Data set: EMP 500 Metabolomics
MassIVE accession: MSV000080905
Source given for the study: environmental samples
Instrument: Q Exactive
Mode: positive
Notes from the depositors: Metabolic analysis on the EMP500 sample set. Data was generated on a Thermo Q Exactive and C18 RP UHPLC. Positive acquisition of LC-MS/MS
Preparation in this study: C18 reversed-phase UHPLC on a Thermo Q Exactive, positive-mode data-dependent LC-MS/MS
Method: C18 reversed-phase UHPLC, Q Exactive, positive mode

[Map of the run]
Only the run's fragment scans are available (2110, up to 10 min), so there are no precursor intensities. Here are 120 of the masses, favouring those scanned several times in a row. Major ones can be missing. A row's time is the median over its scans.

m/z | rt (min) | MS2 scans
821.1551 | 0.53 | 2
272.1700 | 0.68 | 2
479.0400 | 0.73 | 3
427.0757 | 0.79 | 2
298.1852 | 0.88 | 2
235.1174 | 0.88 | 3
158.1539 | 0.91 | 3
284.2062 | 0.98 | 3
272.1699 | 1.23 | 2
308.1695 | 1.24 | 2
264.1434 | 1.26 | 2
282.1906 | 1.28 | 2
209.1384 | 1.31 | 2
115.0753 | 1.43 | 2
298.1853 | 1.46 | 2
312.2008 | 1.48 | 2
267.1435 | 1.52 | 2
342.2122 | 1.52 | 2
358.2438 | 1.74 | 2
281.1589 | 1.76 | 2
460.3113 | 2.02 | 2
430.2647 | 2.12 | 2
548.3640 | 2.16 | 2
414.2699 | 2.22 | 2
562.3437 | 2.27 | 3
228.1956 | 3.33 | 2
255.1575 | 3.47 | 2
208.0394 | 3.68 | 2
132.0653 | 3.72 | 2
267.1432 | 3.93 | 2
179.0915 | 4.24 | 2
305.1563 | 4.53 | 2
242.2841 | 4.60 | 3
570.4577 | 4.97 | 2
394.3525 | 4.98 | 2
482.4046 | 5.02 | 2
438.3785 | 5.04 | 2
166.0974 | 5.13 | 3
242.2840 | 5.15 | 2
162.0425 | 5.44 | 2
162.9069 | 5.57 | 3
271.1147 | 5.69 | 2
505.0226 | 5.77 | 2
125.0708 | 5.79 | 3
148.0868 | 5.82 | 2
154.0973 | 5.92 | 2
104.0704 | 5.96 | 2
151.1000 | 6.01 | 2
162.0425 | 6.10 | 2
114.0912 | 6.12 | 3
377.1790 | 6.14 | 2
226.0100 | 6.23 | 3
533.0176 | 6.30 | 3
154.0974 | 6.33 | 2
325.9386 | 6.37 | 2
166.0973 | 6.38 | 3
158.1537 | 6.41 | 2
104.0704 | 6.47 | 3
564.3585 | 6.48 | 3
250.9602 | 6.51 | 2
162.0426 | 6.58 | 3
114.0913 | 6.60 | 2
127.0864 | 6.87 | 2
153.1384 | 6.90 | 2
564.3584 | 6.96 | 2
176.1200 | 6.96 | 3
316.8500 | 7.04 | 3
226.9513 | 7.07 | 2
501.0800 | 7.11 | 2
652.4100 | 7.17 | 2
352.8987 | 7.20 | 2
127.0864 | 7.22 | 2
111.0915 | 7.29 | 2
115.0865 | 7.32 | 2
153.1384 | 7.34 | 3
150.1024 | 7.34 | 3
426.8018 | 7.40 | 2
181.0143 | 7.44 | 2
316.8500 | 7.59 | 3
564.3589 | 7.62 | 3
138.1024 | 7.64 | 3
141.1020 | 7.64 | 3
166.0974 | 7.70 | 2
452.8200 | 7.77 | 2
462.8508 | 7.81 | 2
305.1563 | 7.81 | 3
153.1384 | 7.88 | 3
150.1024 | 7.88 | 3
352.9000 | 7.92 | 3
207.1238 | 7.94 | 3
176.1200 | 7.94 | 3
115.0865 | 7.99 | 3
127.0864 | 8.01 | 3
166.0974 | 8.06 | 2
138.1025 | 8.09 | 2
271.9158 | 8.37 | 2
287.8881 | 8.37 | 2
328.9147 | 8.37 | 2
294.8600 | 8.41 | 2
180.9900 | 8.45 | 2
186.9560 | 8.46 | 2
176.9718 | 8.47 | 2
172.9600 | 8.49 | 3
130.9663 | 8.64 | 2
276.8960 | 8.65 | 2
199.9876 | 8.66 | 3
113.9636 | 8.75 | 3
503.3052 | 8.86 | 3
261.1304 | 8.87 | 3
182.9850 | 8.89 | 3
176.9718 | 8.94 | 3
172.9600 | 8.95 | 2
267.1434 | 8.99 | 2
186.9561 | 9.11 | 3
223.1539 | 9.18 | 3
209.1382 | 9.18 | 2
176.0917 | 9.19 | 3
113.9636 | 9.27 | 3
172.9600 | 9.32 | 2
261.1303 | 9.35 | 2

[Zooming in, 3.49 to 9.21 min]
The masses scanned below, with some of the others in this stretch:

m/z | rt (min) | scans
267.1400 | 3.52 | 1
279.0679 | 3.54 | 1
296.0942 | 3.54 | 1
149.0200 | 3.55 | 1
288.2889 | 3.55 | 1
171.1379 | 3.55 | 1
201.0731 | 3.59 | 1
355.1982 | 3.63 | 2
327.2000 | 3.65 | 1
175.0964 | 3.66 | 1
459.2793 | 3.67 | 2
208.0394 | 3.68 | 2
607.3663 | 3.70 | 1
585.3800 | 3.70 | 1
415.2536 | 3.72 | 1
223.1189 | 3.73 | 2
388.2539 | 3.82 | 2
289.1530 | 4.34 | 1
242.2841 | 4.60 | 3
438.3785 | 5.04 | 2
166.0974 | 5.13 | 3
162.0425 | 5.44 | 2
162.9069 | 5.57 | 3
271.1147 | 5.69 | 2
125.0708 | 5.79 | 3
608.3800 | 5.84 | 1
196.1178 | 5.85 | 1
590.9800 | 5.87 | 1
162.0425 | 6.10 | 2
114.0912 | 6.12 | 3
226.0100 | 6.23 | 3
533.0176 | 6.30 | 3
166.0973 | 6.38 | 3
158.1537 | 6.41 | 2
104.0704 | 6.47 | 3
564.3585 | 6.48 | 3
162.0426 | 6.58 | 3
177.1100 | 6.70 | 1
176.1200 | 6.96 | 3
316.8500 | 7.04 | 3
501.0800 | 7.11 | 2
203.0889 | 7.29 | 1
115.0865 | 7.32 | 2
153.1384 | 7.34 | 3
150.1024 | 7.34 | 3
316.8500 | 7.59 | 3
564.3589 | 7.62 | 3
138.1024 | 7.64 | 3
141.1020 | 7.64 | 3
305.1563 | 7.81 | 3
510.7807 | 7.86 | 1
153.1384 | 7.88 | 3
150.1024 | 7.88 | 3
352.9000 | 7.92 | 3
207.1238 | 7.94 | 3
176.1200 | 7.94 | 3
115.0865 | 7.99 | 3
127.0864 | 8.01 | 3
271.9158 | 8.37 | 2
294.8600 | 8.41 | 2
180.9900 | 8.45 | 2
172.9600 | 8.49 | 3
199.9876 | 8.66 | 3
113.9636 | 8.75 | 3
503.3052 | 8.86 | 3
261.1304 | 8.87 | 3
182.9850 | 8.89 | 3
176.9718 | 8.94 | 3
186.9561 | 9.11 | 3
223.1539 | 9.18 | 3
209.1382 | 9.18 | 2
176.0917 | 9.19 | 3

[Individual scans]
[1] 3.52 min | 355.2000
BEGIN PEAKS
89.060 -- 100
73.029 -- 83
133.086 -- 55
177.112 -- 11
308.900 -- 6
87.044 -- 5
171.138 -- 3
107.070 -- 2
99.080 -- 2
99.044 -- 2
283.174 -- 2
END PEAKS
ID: Small ions: 89.060 C4H9O2+, 87.044 C4H7O2+, 73.029 C3H5O2+. Often a marker: 89.060 (polyethylene glycol unit); isomers are possible. Ranked ion formulas (unconfirmed): C17H33NaO4P+, score 0.12.

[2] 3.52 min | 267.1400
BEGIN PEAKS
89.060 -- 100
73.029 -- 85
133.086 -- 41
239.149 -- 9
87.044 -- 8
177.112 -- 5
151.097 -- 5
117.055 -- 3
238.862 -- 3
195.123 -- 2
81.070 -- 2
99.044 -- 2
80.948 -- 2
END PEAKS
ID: Small ions: 89.060 C4H9O2+, 87.044 C4H7O2+, 73.029 C3H5O2+. Often a marker: 89.060 (polyethylene glycol unit); isomers are possible.

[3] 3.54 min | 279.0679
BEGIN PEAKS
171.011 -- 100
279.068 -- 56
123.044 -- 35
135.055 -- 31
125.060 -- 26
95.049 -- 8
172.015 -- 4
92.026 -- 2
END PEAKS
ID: [M+H]+ of C14H14O4S, probably 1-methoxy-4-(4-methoxyphenyl)sulfonylbenzene, COc1ccc(S(=O)(=O)c2ccc(OC)cc2)cc1. (p = 0.78). Likely class: Benzene and substituted derivatives.
Assigned peaks: 279.068 = C14H15O4S+ precursor; 171.011 = C7H7O3S+ from *S(=O)(=O)c1ccc(OC)cc1; 125.060 = C7H9O2+ (loss of C7H6O2S); 123.044 = C7H7O2+ (loss of C7H8O2S); 95.049 = C6H7O+ (loss of C8H8O3S)
Candidates for C14H14O4S [M+H]+, with the chance of each: 1-methoxy-4-(4-methoxyphenyl)sulfonylbenzene, COc1ccc(S(=O)(=O)c2ccc(OC)cc2)cc1 78%; none of these 22%

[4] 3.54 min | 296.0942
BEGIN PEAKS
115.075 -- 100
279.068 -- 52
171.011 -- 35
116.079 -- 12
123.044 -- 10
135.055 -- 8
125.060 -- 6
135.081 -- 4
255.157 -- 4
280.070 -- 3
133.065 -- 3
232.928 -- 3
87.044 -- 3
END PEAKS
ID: Appears at about the same time as scan 3, and together they fit one molecule, C14H14O4S, as [M+H]+ there and [M+NH4]+ here. That would make the ion C14H18NO4S+.
Assigned peaks: 279.068 = C14H15O4S+ (loss of NH3); 171.011 = C7H7O3S+ (loss of C7H11NO); 135.081 = C9H11O+ (loss of C5H7NO3S); 125.060 = C7H9O2+ (loss of C7H9NO2S); 123.044 = C7H7O2+ (loss of C7H11NO2S); 115.075 = C6H11O2+ (loss of C8H7NO2S)

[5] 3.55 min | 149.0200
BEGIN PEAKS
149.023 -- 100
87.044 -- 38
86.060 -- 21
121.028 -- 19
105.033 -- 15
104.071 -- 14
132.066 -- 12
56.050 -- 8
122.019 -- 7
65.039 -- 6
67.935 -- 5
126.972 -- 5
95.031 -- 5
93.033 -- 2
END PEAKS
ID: Small ions: 93.033 C6H5O+, 65.039 C5H5+.

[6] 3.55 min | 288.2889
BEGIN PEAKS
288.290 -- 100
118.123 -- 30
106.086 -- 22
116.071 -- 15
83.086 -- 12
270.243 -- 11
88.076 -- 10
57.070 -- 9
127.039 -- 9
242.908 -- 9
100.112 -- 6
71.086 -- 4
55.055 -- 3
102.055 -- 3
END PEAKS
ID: Tentative composition C17H38NO2+. (p = 0.87).
Assigned peaks: 288.290 = C17H38NO2+ precursor; 118.123 = C6H16NO+ (loss of C11H22O); 106.086 = C4H12NO2+ (loss of C13H26); 100.112 = C6H14N+ (loss of C11H24O2); 88.076 = C4H10NO+; 83.086 = C6H11+; 71.086 = C5H11+; 57.070 = C4H9+; 55.055 = C4H7+
Candidates for C17H34O2 [M+NH4]+, with the chance of each: Methyl hexadecanoate, CCCCCCCCCCCCCCCC(=O)OC 25%; FA 17:0, CCCCCCCCCCCCCCCCC(=O)O 19%; methyl 9,13-dimethyltetradecanoate, COC(=O)CCCCCCCC(C)CCCC(C)C 5%; none of these 51%

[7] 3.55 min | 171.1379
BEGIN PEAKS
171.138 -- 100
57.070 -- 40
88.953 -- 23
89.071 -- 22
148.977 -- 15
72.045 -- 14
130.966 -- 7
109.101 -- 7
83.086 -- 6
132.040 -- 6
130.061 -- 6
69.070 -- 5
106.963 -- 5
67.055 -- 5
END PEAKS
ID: The ion is C10H19O2+. This scan alone may not settle the call.

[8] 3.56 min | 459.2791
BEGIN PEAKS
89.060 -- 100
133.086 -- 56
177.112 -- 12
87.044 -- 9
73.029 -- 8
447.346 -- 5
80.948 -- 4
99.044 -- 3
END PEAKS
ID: [M+H]+ of C20H42O11; best candidate, uncertain: decaethylene glycol, OCCOCCOCCOCCOCCOCCOCCOCCOCCOCCO. (p = 0.67). Likely class: Organooxygen compounds.
Assigned peaks: 177.112 = C8H17O4+; 89.060 = C4H9O2+; 87.044 = C4H7O2+; 73.029 = C3H5O2+
Candidates for C20H42O11 [M+H]+, with the chance of each: decaethylene glycol, OCCOCCOCCOCCOCCOCCOCCOCCOCCOCCO 67%; none of these 33%

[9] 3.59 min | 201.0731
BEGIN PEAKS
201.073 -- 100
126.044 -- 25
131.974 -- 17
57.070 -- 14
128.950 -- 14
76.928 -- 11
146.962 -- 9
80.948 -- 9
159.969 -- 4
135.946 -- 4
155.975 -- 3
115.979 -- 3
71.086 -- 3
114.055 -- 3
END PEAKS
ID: Reads as inorganic or metal-containing ion. This scan alone may not settle the call. (p = 0.78)

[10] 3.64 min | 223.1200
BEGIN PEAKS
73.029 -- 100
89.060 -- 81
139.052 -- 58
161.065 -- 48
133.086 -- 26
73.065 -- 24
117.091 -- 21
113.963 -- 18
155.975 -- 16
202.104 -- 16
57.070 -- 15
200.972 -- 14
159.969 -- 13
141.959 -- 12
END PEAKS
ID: Small ions: 117.091 C6H13O2+, 89.060 C4H9O2+, 73.065 C4H9O+, 73.029 C3H5O2+, 57.070 C4H9+. Often a marker: 89.060 (polyethylene glycol unit); isomers are possible.

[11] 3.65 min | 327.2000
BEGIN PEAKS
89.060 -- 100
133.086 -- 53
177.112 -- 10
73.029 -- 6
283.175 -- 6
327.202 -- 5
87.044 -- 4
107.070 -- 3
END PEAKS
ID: [M+H]+ of C14H30O8, probably heptaethylene glycol, OCCOCCOCCOCCOCCOCCOCCO. (p = 0.74). Likely class: Organooxygen compounds.
Assigned peaks: 327.202 = C14H31O8+ precursor; 283.175 = C12H27O7+ (loss of C2H4O); 177.112 = C8H17O4+ from *CCOCCOCCOCCO; 89.060 = C4H9O2+ from *CCOCCO; 87.044 = C4H7O2+; 73.029 = C3H5O2+
Candidates for C14H30O8 [M+H]+, with the chance of each: heptaethylene glycol, OCCOCCOCCOCCOCCOCCOCCO 74%; none of these 26%

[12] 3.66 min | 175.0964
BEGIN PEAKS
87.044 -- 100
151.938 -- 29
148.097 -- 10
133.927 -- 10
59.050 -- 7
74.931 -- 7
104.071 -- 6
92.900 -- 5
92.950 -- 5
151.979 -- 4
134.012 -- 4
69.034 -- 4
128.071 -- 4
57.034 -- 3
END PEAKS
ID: Likely formula C8H14O4 ([M+H]+, ion C8H15O4+). (p = 0.73).
Assigned peaks: 87.044 = C4H7O2+ (loss of C4H8O2); 59.050 = C3H7O+ (loss of C5H8O3)
Candidates for C8H14O4 [M+H]+, with the chance of each: Fructone, CCOC(=O)CC1(C)OCCO1 35%; propyl 1,4-dioxane-2-carboxylate, CCCOC(=O)C1COCCO1 13%; propan-2-yl 1,4-dioxane-2-carboxylate, CC(C)OC(=O)C1COCCO1 4%; none of these 48%

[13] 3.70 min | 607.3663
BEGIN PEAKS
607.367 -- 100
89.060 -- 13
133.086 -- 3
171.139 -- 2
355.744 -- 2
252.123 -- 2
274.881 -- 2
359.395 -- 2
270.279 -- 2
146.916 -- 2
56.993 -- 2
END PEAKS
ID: Small ions: 171.139 C10H19O2+, 89.060 C4H9O2+. Often a marker: 89.060 (polyethylene glycol unit); isomers are possible.

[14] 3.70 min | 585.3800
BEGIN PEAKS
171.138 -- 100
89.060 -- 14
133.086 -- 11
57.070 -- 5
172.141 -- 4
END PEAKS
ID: Small ions: 171.138 C10H19O2+, 89.060 C4H9O2+. Ranked ion formulas (unconfirmed): C35H53O7+, score 0.20.

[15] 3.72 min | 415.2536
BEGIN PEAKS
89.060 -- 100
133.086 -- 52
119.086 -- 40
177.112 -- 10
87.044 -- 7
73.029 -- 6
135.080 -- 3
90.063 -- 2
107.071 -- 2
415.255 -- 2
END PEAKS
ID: [M+H]+ of C18H38O10, probably Nonaethylene glycol, OCCOCCOCCOCCOCCOCCOCCOCCOCCO. (p = 0.89). Likely class: Organooxygen compounds.
Assigned peaks: 415.255 = C18H39O10+ precursor; 177.112 = C8H17O4+ from *CCOCCOCCOCCO; 119.086 = C9H11+; 89.060 = C4H9O2+ from *CCOCCO; 87.044 = C4H7O2+; 73.029 = C3H5O2+
Candidates for C18H38O10 [M+H]+, with the chance of each: Nonaethylene glycol, OCCOCCOCCOCCOCCOCCOCCOCCOCCO 89%; none of these 11%

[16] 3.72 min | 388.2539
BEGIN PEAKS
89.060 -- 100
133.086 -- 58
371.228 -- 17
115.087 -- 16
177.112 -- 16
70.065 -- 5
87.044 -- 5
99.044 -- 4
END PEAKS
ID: [M+NH4]+ of C16H34O9, probably Octaethylene glycol, OCCOCCOCCOCCOCCOCCOCCOCCO. (p = 0.78). Likely class: Organooxygen compounds.
Assigned peaks: 371.228 = C16H35O9+ (loss of NH3); 177.112 = C8H17O4+ from *CCOCCOCCOCCO; 89.060 = C4H9O2+ from *CCOCCO; 87.044 = C4H7O2+
Candidates for C16H34O9 [M+NH4]+, with the chance of each: Octaethylene glycol, OCCOCCOCCOCCOCCOCCOCCOCCO 78%; none of these 22%

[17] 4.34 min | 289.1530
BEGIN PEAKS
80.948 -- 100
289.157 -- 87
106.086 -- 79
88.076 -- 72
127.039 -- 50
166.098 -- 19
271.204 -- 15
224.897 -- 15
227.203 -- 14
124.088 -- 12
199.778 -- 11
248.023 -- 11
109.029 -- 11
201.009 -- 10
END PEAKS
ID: The ion is C12H27NaO4P+. This ion alone may not settle the call.

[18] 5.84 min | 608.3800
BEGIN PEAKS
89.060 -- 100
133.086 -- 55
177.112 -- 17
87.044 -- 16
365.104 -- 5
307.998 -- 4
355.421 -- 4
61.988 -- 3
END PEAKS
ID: Small ions: 89.060 C4H9O2+, 87.044 C4H7O2+. Often a marker: 89.060 (polyethylene glycol unit); isomers are possible. Ranked ion formulas (unconfirmed): C33H54NO9+, score 0.48.

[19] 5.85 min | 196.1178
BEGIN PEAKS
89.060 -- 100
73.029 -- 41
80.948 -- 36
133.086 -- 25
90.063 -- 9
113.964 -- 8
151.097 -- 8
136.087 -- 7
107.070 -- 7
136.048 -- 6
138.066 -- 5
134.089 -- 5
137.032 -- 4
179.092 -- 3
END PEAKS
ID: Tentatively 2-[2-(2-hydroxyethoxy)ethoxy]ethyl formate, O=COCCOCCOCCO or a related isomer (C7H14O5, [M+NH4]+). (p = 0.51). Likely class: Carboxylic acids and derivatives.
Assigned peaks: 151.097 = C6H15O4+ (loss of CH3NO); 107.070 = C4H11O3+ (loss of C3H7NO2); 89.060 = C4H9O2+ (loss of C3H9NO3); 73.029 = C3H5O2+
Candidates for C7H14O5 [M+NH4]+, with the chance of each: 2-[2-(2-hydroxyethoxy)ethoxy]ethyl formate, O=COCCOCCOCCO 25%; none of these 75%

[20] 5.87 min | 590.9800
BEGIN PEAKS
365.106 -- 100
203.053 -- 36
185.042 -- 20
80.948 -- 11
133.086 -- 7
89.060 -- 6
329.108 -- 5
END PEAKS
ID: Small ions: 89.060 C4H9O2+.

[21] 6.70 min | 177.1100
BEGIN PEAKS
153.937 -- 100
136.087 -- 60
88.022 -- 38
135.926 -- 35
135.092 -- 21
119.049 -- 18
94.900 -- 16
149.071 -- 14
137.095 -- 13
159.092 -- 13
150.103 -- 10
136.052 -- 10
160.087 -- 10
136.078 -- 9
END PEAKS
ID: Not annotated.

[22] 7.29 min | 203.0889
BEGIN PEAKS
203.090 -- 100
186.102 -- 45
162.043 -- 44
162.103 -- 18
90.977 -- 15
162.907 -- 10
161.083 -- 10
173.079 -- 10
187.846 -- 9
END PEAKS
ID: Neutral losses: CH2O to 173.079.

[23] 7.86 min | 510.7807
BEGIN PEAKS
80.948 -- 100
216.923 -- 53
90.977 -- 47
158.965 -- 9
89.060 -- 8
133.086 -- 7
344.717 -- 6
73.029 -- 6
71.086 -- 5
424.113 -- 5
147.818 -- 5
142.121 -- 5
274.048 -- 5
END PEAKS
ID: Reads as inorganic or metal-containing ion. (p = 0.80)

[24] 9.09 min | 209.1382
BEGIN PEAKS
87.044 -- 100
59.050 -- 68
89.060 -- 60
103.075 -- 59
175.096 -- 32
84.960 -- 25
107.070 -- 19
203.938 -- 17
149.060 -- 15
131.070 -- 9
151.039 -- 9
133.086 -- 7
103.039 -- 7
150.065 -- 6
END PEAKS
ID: Tentatively COCCOCCOCCOCCO or a related isomer (C9H20O5, [M+H]+). (p = 0.52). Likely class: Organooxygen compounds.
Assigned peaks: 175.096 = C8H15O4+; 131.070 = C6H11O3+; 107.070 = C4H11O3+ (loss of C5H10O2); 103.075 = C5H11O2+ (loss of C4H10O3); 103.039 = C4H7O3+; 89.060 = C4H9O2+ (loss of C5H12O3); 87.044 = C4H7O2+; 59.050 = C3H7O+ (loss of C6H14O4)
Candidates for C9H20O5 [M+H]+, with the chance of each: COCCOCCOCCOCCO 41%; none of these 59%

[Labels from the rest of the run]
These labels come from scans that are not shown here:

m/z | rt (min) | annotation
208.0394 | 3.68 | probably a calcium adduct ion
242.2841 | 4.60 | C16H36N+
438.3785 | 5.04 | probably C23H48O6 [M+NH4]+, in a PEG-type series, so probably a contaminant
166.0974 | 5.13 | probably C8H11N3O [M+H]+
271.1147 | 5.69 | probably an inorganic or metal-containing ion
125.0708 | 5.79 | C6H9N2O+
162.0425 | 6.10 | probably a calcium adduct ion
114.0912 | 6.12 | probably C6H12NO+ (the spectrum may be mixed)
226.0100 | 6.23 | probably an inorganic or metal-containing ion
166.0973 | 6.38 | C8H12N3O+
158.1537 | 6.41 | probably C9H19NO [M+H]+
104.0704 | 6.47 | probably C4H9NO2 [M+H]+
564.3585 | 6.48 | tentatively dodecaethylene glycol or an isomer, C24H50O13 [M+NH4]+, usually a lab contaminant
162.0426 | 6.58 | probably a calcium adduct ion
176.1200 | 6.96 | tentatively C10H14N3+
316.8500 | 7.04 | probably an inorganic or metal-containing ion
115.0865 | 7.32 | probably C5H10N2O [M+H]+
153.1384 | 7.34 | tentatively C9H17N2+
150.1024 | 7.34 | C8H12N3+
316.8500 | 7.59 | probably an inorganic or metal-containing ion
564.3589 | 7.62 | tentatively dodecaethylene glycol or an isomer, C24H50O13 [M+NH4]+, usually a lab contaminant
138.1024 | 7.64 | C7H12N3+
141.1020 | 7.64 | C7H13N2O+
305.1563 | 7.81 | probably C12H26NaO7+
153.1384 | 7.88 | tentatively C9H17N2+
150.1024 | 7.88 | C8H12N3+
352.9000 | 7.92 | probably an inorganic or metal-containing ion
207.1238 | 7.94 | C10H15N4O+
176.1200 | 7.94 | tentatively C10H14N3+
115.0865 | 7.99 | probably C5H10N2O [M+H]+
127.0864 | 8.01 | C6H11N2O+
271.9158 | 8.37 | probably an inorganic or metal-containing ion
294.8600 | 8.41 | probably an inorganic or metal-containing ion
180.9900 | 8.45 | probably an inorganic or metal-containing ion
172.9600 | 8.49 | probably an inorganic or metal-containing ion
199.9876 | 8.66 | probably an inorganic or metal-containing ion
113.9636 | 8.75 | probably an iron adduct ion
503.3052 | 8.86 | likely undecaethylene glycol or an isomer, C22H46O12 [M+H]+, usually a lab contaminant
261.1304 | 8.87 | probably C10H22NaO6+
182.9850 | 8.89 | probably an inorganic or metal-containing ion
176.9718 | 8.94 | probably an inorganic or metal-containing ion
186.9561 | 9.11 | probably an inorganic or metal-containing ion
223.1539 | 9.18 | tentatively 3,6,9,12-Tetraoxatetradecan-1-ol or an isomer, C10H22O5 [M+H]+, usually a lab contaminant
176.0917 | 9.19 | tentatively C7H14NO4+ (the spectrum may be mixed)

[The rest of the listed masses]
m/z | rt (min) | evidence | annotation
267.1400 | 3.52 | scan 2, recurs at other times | no label (perhaps background, or a peak's tail)
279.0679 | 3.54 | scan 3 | likely 1-methoxy-4-(4-methoxyphenyl)sulfonylbenzene, C14H14O4S [M+H]+
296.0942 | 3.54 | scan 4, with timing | probably [M+NH4]+ of the molecule that gives 279.0679 (likely 1-methoxy-4-(4-methoxyphenyl)sulfonylbenzene)
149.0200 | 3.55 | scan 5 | no label
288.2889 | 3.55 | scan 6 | tentatively C17H38NO2+
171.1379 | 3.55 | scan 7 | probably C10H19O2+
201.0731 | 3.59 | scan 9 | probably an inorganic or metal-containing ion
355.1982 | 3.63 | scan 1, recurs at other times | no label (perhaps background, or a peak's tail)
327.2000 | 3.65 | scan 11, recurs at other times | likely heptaethylene glycol, C14H30O8 [M+H]+, usually a lab contaminant (perhaps background, or a peak's tail)
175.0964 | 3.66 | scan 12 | probably C8H14O4 [M+H]+
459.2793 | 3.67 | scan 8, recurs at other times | tentatively decaethylene glycol, C20H42O11 [M+H]+, usually a lab contaminant (perhaps background, or a peak's tail)
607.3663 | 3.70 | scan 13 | no label
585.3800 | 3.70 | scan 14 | no label
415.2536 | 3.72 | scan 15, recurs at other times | likely Nonaethylene glycol, C18H38O10 [M+H]+, usually a lab contaminant (perhaps background, or a peak's tail)
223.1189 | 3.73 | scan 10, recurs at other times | no label (perhaps background, or a peak's tail)
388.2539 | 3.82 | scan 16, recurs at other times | likely Octaethylene glycol, C16H34O9 [M+NH4]+, usually a lab contaminant (perhaps background, or a peak's tail)
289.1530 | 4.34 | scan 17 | probably C12H27NaO4P+
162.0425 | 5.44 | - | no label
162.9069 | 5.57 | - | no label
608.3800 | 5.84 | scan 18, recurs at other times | no label (perhaps background, or a peak's tail)
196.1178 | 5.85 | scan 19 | tentatively 2-[2-(2-hydroxyethoxy)ethoxy]ethyl formate or an isomer, C7H14O5 [M+NH4]+, usually a lab contaminant
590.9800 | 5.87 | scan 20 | no label
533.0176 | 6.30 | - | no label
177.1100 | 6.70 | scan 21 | no label
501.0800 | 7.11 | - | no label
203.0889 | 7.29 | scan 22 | no label
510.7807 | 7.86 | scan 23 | probably an inorganic or metal-containing ion
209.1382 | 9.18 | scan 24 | tentatively COCCOCCOCCOCCO or an isomer, C9H20O5 [M+H]+, usually a lab contaminant

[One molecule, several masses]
- At 3.54 min, 2 masses probably come from one molecule, likely 1-methoxy-4-(4-methoxyphenyl)sulfonylbenzene (C14H14O4S): 279.0679 [M+H]+ and 296.0942 [M+NH4]+.